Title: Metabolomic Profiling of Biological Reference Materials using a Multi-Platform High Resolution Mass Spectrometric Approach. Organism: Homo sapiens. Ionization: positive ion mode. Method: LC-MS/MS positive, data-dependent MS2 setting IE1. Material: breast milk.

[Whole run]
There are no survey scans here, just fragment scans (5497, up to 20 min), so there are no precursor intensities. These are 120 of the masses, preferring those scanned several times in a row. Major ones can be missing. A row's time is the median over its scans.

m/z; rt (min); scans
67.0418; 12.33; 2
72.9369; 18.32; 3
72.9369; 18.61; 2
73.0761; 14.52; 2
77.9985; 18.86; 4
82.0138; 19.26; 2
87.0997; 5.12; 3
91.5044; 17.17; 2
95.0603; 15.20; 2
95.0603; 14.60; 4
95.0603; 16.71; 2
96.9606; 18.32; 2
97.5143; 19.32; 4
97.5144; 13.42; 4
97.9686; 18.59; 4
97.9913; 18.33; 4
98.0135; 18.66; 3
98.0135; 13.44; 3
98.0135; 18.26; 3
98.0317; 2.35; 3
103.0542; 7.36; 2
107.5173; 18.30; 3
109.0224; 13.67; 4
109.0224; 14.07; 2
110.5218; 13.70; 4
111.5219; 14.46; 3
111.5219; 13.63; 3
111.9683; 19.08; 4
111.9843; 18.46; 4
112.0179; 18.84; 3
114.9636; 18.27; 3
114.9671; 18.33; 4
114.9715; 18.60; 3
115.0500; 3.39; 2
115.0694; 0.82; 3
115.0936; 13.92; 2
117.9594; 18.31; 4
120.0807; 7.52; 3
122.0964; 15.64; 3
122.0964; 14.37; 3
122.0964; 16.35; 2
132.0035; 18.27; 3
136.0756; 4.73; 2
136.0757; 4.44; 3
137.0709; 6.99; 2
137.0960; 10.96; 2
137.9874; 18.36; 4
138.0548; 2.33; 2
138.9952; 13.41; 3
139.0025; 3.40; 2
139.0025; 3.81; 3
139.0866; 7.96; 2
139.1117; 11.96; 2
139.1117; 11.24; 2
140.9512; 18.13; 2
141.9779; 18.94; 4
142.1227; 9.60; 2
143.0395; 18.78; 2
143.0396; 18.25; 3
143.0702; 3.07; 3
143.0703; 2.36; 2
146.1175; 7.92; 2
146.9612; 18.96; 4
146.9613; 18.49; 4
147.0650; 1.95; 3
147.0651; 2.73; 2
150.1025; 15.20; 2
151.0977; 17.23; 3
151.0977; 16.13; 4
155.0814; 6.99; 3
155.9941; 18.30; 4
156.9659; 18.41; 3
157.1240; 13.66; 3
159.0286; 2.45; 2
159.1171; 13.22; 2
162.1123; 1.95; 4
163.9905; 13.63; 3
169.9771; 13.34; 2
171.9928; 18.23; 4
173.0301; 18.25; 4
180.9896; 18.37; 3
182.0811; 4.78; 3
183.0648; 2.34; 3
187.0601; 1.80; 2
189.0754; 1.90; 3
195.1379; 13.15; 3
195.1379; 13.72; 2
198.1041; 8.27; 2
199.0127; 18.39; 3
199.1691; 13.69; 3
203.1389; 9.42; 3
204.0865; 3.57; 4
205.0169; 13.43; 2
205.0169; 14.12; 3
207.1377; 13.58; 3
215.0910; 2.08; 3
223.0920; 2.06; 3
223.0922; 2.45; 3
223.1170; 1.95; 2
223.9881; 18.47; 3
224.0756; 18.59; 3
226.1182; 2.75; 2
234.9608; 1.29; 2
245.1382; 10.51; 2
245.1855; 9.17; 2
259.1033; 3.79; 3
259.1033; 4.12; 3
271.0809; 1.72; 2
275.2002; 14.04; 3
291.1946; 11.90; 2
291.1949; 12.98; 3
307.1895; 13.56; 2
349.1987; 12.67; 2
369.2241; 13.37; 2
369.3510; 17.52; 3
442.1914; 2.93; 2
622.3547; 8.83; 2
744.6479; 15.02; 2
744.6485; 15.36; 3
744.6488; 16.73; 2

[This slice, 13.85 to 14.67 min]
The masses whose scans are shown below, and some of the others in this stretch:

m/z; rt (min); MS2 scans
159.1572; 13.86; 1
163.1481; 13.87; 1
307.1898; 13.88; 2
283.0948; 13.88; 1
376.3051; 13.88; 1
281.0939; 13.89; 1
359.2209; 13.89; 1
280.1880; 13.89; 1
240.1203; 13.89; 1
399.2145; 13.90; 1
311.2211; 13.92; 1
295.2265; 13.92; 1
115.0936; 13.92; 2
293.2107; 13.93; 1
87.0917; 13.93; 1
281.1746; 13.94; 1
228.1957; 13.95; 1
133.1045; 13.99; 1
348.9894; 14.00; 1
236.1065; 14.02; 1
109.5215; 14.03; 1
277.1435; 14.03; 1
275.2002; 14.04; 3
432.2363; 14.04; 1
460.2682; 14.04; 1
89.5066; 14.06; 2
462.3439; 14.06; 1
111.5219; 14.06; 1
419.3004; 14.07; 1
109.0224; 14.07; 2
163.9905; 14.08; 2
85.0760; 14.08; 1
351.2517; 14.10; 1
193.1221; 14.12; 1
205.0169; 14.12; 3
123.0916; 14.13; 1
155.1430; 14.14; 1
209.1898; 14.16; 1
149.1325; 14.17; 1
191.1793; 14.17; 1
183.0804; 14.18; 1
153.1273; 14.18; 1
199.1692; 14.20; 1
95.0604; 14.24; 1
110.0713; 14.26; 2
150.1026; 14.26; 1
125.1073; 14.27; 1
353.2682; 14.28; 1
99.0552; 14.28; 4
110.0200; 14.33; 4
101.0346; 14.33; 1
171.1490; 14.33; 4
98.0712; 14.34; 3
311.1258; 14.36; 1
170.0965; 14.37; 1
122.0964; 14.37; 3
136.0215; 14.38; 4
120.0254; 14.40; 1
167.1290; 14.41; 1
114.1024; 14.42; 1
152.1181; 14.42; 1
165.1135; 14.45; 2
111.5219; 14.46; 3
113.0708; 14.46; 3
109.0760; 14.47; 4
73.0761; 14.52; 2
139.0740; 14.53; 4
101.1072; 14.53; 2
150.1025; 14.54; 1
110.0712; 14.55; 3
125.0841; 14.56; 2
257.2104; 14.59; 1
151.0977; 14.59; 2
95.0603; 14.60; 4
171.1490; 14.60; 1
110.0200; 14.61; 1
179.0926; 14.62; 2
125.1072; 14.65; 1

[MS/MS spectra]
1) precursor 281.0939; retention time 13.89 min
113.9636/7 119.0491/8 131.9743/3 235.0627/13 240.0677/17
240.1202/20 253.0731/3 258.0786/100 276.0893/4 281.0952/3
Reads as iron adduct ion (FeC12H21N2O2+). (p = 0.77)

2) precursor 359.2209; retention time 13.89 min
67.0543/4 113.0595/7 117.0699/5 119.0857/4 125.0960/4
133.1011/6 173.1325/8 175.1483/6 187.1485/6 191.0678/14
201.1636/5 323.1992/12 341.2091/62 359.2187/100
Precursor loses 2 H2O to 323.1992. By mass alone: 173.1325 C13H17+, 133.1011 C10H13+, 125.0960 C8H13O+, 119.0857 C9H11+, 117.0699 C9H9+, 113.0595 C6H9O2+, 67.0543 C5H7+.

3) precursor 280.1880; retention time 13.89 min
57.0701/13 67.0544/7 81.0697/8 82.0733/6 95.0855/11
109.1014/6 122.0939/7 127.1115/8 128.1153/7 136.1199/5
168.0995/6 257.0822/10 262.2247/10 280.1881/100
C14H27NNaO3+; most likely C14H27NO3 as [M+Na]+. No structure assigned. Another ion of the same compound would help confirm this. (p = 0.87).
Peaks:
57.0701 = C4H9+
67.0544 = C5H7+
81.0697 = C6H9+
95.0855 = C7H11+
109.1014 = C8H13+
122.0939 = C6H13NNa+
127.1115 = C8H15O+
168.0995 = C7H15NNaO2+
280.1881 = C14H27NNaO3+ precursor

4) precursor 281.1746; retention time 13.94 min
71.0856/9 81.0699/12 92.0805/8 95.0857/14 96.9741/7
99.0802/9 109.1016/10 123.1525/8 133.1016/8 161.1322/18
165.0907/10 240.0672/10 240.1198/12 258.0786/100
Best ion formula, uncertain: C16H25O4+. Some main peaks are unassigned, so the spectrum may be mixed.

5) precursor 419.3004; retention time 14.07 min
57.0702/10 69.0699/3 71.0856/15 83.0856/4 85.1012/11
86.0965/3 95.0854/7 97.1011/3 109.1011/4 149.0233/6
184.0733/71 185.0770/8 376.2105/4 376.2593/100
By mass alone: 95.0854 C7H11+, 85.1012 C6H13+, 71.0856 C5H11+, 57.0702 C4H9+.

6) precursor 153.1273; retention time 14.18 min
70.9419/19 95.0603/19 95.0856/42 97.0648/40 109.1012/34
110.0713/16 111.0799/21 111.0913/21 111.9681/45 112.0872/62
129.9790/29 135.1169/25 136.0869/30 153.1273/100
Precursor loses H2O to 135.1169, C3H6 to 111.0799, C4H8 to 97.0648. By mass alone: 135.1169 C10H15+, 112.0872 C5H10N3+, 111.0913 C6H11N2+, 110.0713 C5H8N3+, 109.1012 C8H13+, 97.0648 C6H9O+, 95.0856 C7H11+, 95.0603 C5H7N2+. Commonly read as 110.0713 (histidine immonium), though other structures fit.

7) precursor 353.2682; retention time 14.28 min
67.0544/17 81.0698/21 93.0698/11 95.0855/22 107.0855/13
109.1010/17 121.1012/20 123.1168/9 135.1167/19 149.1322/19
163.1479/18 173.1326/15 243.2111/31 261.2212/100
A weak lead: MG 18:3, C21H36O4, [M+H]+. (p = 0.57).
Peaks:
67.0544 = C5H7+
81.0698 = C6H9+
93.0698 = C7H9+
95.0855 = C7H11+
107.0855 = C8H11+
109.1010 = C8H13+
121.1012 = C9H13+
123.1168 = C9H15+
135.1167 = C10H15+
149.1322 = C11H17+
163.1479 = C12H19+
173.1326 = C13H17+
243.2111 = C18H27+
261.2212 = C18H29O+ loss of C3H8O3

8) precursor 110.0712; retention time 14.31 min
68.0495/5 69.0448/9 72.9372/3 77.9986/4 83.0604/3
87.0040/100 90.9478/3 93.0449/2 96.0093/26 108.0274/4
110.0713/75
Best ion formula, uncertain: C5H8N3+. A better scan would help confirm this. Some main peaks are unassigned, so the spectrum may be mixed.

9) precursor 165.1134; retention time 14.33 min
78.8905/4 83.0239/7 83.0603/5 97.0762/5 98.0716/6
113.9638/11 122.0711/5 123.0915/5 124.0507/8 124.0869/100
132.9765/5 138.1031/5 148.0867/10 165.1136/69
The ion is C8H13N4+. A better scan would help confirm this. (p = 0.98).
Peaks:
83.0603 = C4H7N2+ loss of C4H6N2
97.0762 = C5H9N2+ loss of C3H4N2
98.0716 = C4H8N3+ loss of C4H5N
122.0711 = C6H8N3+ loss of C2H5N
123.0915 = C7H11N2+ loss of CH2N2
124.0869 = C6H10N3+ loss of C2H3N
138.1031 = C7H12N3+ loss of HCN
148.0867 = C8H10N3+ loss of NH3
165.1136 = C8H13N4+ precursor

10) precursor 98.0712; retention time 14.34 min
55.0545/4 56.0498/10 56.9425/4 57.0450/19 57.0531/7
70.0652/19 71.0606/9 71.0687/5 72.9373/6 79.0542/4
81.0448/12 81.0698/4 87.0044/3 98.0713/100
Ranked ion formulas (unconfirmed): C4H8N3+ 0.95. If right, neutral C4H7N3, [M+H]+. Under C4H8N3+: fragment formulas: 81.0448 C4H5N2+, 71.0606 C3H7N2+, 57.0450 C2H5N2+, 56.0498 C3H6N+. Precursor loses NH3 to 81.0448, HCN to 71.0606.

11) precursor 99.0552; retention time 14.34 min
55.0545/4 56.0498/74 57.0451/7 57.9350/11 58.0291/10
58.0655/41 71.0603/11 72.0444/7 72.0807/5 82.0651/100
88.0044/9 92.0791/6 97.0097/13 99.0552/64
C4H7N2O+; most likely C4H6N2O as [M+H]+. No structure assigned.

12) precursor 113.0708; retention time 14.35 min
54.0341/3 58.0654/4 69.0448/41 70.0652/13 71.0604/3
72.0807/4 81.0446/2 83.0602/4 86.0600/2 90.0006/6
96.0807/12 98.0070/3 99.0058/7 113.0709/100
C5H9N2O+; most likely C5H8N2O as [M+H]+. No structure assigned. (p = 0.85).
Peaks:
54.0341 = C3H4N+ loss of C2H5NO
58.0654 = C3H8N+ loss of C2HNO
69.0448 = C3H5N2+ loss of C2H4O
70.0652 = C4H8N+ loss of HNCO
71.0604 = C3H7N2+ loss of C2H2O
81.0446 = C4H5N2+ loss of CH4O
83.0602 = C4H7N2+ loss of CH2O
86.0600 = C4H8NO+ loss of HCN
113.0709 = C5H9N2O+ precursor
Chance of each structure for C5H8N2O [M+H]+:
OCCn1ccnc1, p=45%
not listed, p=55%

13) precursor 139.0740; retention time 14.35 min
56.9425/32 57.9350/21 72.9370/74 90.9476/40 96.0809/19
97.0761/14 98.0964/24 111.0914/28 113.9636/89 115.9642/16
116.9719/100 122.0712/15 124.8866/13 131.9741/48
Reads as inorganic or metal-containing ion. (p = 0.80)

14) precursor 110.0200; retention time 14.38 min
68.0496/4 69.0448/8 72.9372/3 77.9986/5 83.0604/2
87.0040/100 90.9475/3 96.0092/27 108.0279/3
Reads as inorganic or metal-containing ion. A better scan would help confirm this. (p = 0.90)

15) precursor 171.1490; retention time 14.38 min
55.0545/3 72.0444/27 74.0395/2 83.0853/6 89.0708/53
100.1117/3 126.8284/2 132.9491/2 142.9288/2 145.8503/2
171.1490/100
C9H19N2O+; most likely C9H18N2O as [M+H]+. No structure assigned. (p = 0.89).
Peaks:
55.0545 = C4H7+
72.0444 = C3H6NO+ loss of C6H13N
83.0853 = C6H11+ loss of C3H8N2O
89.0708 = C3H9N2O+ loss of C6H10
100.1117 = C6H14N+ loss of C3H5NO
171.1490 = C9H19N2O+ precursor
Chance of each structure for C9H18N2O [M+H]+:
3-Cyclohexyl-1,1-dimethylurea, CN(C)C(=O)NC1CCCCC1, p=28%
not listed, p=72%

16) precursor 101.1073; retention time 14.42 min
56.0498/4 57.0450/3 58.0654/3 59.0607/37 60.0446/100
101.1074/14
C5H13N2+; most likely C5H12N2 as [M+H]+. No structure assigned. Some main peaks are unassigned, so the spectrum may be mixed.

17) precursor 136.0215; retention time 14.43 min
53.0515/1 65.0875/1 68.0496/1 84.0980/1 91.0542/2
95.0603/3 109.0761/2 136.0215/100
Best ion formula, uncertain: C7H6NS+.

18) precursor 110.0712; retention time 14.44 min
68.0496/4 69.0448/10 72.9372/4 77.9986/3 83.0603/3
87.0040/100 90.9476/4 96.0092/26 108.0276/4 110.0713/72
Best ion formula, uncertain: C5H8N3+. A better scan would help confirm this. Some main peaks are unassigned, so the spectrum may be mixed.

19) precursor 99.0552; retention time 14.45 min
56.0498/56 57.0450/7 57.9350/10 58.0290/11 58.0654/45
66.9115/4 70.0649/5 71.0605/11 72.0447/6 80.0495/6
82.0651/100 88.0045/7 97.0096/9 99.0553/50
C4H7N2O+; most likely C4H6N2O as [M+H]+. No structure assigned.

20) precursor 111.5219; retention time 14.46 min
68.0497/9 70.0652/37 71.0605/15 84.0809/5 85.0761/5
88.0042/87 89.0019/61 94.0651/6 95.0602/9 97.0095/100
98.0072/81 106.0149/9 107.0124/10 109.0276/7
Not annotated.

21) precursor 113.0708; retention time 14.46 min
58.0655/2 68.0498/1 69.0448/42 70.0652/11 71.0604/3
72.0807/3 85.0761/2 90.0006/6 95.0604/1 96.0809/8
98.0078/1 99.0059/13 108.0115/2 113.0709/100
C5H9N2O+; most likely C5H8N2O as [M+H]+. No structure assigned. (p = 0.87).
Peaks:
69.0448 = C3H5N2+ loss of C2H4O
70.0652 = C4H8N+ loss of HNCO
71.0604 = C3H7N2+ loss of C2H2O
85.0761 = C4H9N2+ loss of CO
113.0709 = C5H9N2O+ precursor
Chance of each structure for C5H8N2O [M+H]+:
OCCn1ccnc1, p=45%
not listed, p=55%

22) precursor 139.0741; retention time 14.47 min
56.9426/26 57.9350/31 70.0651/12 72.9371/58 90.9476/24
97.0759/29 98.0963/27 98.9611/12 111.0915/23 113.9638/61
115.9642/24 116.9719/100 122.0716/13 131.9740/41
Reads as inorganic or metal-containing ion. (p = 0.80)

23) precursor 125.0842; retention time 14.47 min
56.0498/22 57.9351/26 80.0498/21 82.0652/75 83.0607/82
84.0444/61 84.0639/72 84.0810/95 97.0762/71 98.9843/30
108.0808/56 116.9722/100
By mass alone: 108.0808 C7H10N+, 97.0762 C5H9N2+, 84.0810 C5H10N+, 84.0444 C4H6NO+, 83.0607 C4H7N2+, 82.0652 C5H8N+, 80.0498 C5H6N+, 56.0498 C3H6N+. Commonly read as 84.0810 (lysine or pipecolate immonium), 84.0444 (glutamate or glutamine fragment), though other structures fit.

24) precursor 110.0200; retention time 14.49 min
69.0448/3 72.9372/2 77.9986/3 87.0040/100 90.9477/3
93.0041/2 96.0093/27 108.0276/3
Reads as inorganic or metal-containing ion. (p = 0.92)

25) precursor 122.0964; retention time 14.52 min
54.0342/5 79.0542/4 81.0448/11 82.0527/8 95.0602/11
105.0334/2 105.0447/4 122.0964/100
Best ion formula, uncertain: C8H12N+. A better scan would help confirm this.

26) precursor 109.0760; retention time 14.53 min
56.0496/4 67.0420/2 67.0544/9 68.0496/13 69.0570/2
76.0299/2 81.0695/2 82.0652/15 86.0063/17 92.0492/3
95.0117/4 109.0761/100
The ion is C6H9N2+. (p = 1.00).
Peaks:
56.0496 = C3H6N+ loss of C3H3N
67.0544 = C5H7+ loss of CH2N2
68.0496 = C4H6N+ loss of C2H3N
76.0299 = C6H4+•
82.0652 = C5H8N+ loss of HCN
92.0492 = C6H6N+ loss of NH3
109.0761 = C6H9N2+ precursor

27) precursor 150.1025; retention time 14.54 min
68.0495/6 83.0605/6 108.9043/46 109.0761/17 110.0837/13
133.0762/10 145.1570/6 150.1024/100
The ion is C8H12N3+.

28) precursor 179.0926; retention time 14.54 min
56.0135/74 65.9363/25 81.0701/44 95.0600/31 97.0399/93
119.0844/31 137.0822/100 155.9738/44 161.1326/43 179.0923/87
C8H11N4O+; most likely C8H10N4O as [M+H]+. No structure assigned. (p = 0.79).
Peaks:
56.0135 = C2H2NO+
81.0701 = C6H9+ loss of C2H2N4O
95.0600 = C5H7N2+ loss of C3H4N2O
97.0399 = C4H5N2O+ loss of C4H6N2
137.0822 = C6H9N4+ loss of C2H2O
179.0923 = C8H11N4O+ precursor
Chance of each structure for C8H10N4O [M+H]+:
Cc1nc(N)nc2c1CCC(=O)N2, p=14%
N-(dimethylaminomethylidene)pyrazine-2-carboxamide, CN(C)C=NC(=O)c1cnccn1, p=4%
not listed, p=82%

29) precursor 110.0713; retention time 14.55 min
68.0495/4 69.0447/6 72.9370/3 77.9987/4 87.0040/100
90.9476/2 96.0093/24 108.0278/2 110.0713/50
Best ion formula, uncertain: C5H8N3+. A better scan would help confirm this. Some main peaks are unassigned, so the spectrum may be mixed.

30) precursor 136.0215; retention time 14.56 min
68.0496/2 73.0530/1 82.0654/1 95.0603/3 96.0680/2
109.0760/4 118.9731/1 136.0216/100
Best ion formula, uncertain: C7H6NS+.

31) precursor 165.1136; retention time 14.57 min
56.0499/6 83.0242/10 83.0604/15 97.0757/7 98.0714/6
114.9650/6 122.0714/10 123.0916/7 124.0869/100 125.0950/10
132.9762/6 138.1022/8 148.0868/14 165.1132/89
The ion is C8H13N4+. (p = 1.00).
Peaks:
56.0499 = C3H6N+
83.0604 = C4H7N2+ loss of C4H6N2
97.0757 = C5H9N2+ loss of C3H4N2
98.0714 = C4H8N3+ loss of C4H5N
122.0714 = C6H8N3+ loss of C2H5N
123.0916 = C7H11N2+ loss of CH2N2
124.0869 = C6H10N3+ loss of C2H3N
138.1022 = C7H12N3+ loss of HCN
148.0868 = C8H10N3+ loss of NH3
165.1132 = C8H13N4+ precursor

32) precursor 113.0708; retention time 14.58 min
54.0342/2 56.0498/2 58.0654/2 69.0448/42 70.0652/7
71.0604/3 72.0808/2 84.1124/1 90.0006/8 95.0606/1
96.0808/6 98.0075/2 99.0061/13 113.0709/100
C5H9N2O+; most likely C5H8N2O as [M+H]+. No structure assigned. (p = 0.88).
Peaks:
56.0498 = C3H6N+ loss of C2H3NO
58.0654 = C3H8N+ loss of C2HNO
69.0448 = C3H5N2+ loss of C2H4O
70.0652 = C4H8N+ loss of HNCO
71.0604 = C3H7N2+ loss of C2H2O
113.0709 = C5H9N2O+ precursor
Chance of each structure for C5H8N2O [M+H]+:
OCCn1ccnc1, p=45%
not listed, p=55%

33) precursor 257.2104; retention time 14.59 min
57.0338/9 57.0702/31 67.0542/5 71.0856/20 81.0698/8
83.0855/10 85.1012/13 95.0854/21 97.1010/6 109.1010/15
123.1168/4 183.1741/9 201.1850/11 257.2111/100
MG 12:0, C15H30O4, [M+H-H2O]+ (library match).
Peaks:
57.0338 = C3H5O+
57.0702 = C4H9+
67.0542 = C5H7+
71.0856 = C5H11+
81.0698 = C6H9+
83.0855 = C6H11+
85.1012 = C6H13+
95.0854 = C7H11+
97.1010 = C7H13+
109.1010 = C8H13+
123.1168 = C9H15+
183.1741 = C12H23O+ loss of C3H6O2
201.1850 = C12H25O2+ loss of C3H4O
257.2111 = C15H29O3+ precursor

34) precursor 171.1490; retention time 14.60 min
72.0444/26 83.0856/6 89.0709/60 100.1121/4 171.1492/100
C9H19N2O+; most likely C9H18N2O as [M+H]+. No structure assigned. (p = 0.90).
Peaks:
72.0444 = C3H6NO+ loss of C6H13N
83.0856 = C6H11+ loss of C3H8N2O
89.0709 = C3H9N2O+ loss of C6H10
100.1121 = C6H14N+ loss of C3H5NO
171.1492 = C9H19N2O+ precursor
Chance of each structure for C9H18N2O [M+H]+:
3-Cyclohexyl-1,1-dimethylurea, CN(C)C(=O)NC1CCCCC1, p=28%
not listed, p=72%

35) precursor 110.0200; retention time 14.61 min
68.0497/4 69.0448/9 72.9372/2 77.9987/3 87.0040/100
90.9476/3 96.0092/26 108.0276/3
Reads as inorganic or metal-containing ion. A better scan would help confirm this. (p = 0.90)

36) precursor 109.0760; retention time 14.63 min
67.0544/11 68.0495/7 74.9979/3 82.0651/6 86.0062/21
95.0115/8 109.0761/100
The ion is C6H9N2+.

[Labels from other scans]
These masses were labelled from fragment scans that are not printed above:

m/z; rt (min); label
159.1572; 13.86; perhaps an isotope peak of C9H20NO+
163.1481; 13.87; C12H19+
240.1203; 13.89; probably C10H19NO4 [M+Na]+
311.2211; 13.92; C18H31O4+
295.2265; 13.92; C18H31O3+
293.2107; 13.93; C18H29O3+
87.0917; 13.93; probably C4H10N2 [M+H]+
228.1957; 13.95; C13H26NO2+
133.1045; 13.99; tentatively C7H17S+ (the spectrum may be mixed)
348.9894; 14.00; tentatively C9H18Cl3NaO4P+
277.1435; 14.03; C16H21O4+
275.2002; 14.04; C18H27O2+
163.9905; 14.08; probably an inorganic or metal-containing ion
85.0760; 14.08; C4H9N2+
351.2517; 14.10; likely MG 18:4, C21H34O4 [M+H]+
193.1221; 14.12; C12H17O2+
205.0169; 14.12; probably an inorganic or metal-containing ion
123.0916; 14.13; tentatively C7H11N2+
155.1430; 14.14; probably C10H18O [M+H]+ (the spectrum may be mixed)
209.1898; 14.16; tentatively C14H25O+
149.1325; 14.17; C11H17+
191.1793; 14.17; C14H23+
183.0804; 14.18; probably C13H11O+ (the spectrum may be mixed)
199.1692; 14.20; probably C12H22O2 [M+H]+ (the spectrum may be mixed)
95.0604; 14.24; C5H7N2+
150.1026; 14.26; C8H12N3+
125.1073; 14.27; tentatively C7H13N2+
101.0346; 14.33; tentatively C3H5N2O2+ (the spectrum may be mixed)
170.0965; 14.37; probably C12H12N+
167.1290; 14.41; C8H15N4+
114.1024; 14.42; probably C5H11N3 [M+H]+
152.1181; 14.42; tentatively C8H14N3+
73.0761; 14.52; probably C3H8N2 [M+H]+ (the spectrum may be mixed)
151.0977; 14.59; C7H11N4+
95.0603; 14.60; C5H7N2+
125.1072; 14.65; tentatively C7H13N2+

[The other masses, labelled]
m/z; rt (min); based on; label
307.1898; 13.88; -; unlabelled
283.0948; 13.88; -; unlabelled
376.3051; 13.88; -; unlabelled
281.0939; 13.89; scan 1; probably an iron adduct ion
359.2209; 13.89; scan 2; unlabelled
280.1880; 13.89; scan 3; probably C14H27NO3 [M+Na]+
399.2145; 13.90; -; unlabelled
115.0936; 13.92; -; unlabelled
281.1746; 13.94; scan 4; tentatively C16H25O4+ (the spectrum may be mixed)
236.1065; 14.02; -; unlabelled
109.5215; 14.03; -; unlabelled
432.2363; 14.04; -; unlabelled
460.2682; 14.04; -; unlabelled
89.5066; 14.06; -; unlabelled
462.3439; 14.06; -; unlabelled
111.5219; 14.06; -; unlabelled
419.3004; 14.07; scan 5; unlabelled
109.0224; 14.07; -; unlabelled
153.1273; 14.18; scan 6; unlabelled
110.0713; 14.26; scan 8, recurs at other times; tentatively C5H8N3+ (the spectrum may be mixed) (perhaps background, or a peak's tail)
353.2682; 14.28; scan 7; tentatively MG 18:3, C21H36O4 [M+H]+
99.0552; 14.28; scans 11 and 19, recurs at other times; probably C4H6N2O [M+H]+ (perhaps background, or a peak's tail)
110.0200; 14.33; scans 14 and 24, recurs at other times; probably an inorganic or metal-containing ion (perhaps background, or a peak's tail)
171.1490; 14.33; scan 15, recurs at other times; probably C9H18N2O [M+H]+ (perhaps background, or a peak's tail)
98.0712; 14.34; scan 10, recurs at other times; unlabelled (perhaps background, or a peak's tail)
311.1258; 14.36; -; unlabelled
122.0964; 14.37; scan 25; tentatively C8H12N+
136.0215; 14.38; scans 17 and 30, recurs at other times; tentatively C7H6NS+ (perhaps background, or a peak's tail)
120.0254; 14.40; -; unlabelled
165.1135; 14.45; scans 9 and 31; probably C8H13N4+
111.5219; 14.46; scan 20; unlabelled
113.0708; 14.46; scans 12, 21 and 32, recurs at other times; probably C5H8N2O [M+H]+ (perhaps background, or a peak's tail)
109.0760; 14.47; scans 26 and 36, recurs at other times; C6H9N2+ (perhaps background, or a peak's tail)
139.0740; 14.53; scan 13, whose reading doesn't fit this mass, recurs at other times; unlabelled (perhaps background, or a peak's tail)
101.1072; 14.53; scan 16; probably C5H12N2 [M+H]+ (the spectrum may be mixed)
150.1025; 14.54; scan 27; probably C8H12N3+
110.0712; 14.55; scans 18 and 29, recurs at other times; tentatively C5H8N3+ (the spectrum may be mixed) (perhaps background, or a peak's tail)
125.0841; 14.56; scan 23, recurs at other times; unlabelled (perhaps background, or a peak's tail)
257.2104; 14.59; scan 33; putatively MG 12:0, C15H30O4 [M+H-H2O]+
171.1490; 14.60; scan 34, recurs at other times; probably C9H18N2O [M+H]+ (perhaps background, or a peak's tail)
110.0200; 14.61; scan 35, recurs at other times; probably an inorganic or metal-containing ion (perhaps background, or a peak's tail)
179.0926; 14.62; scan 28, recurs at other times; probably C8H10N4O [M+H]+ (perhaps background, or a peak's tail)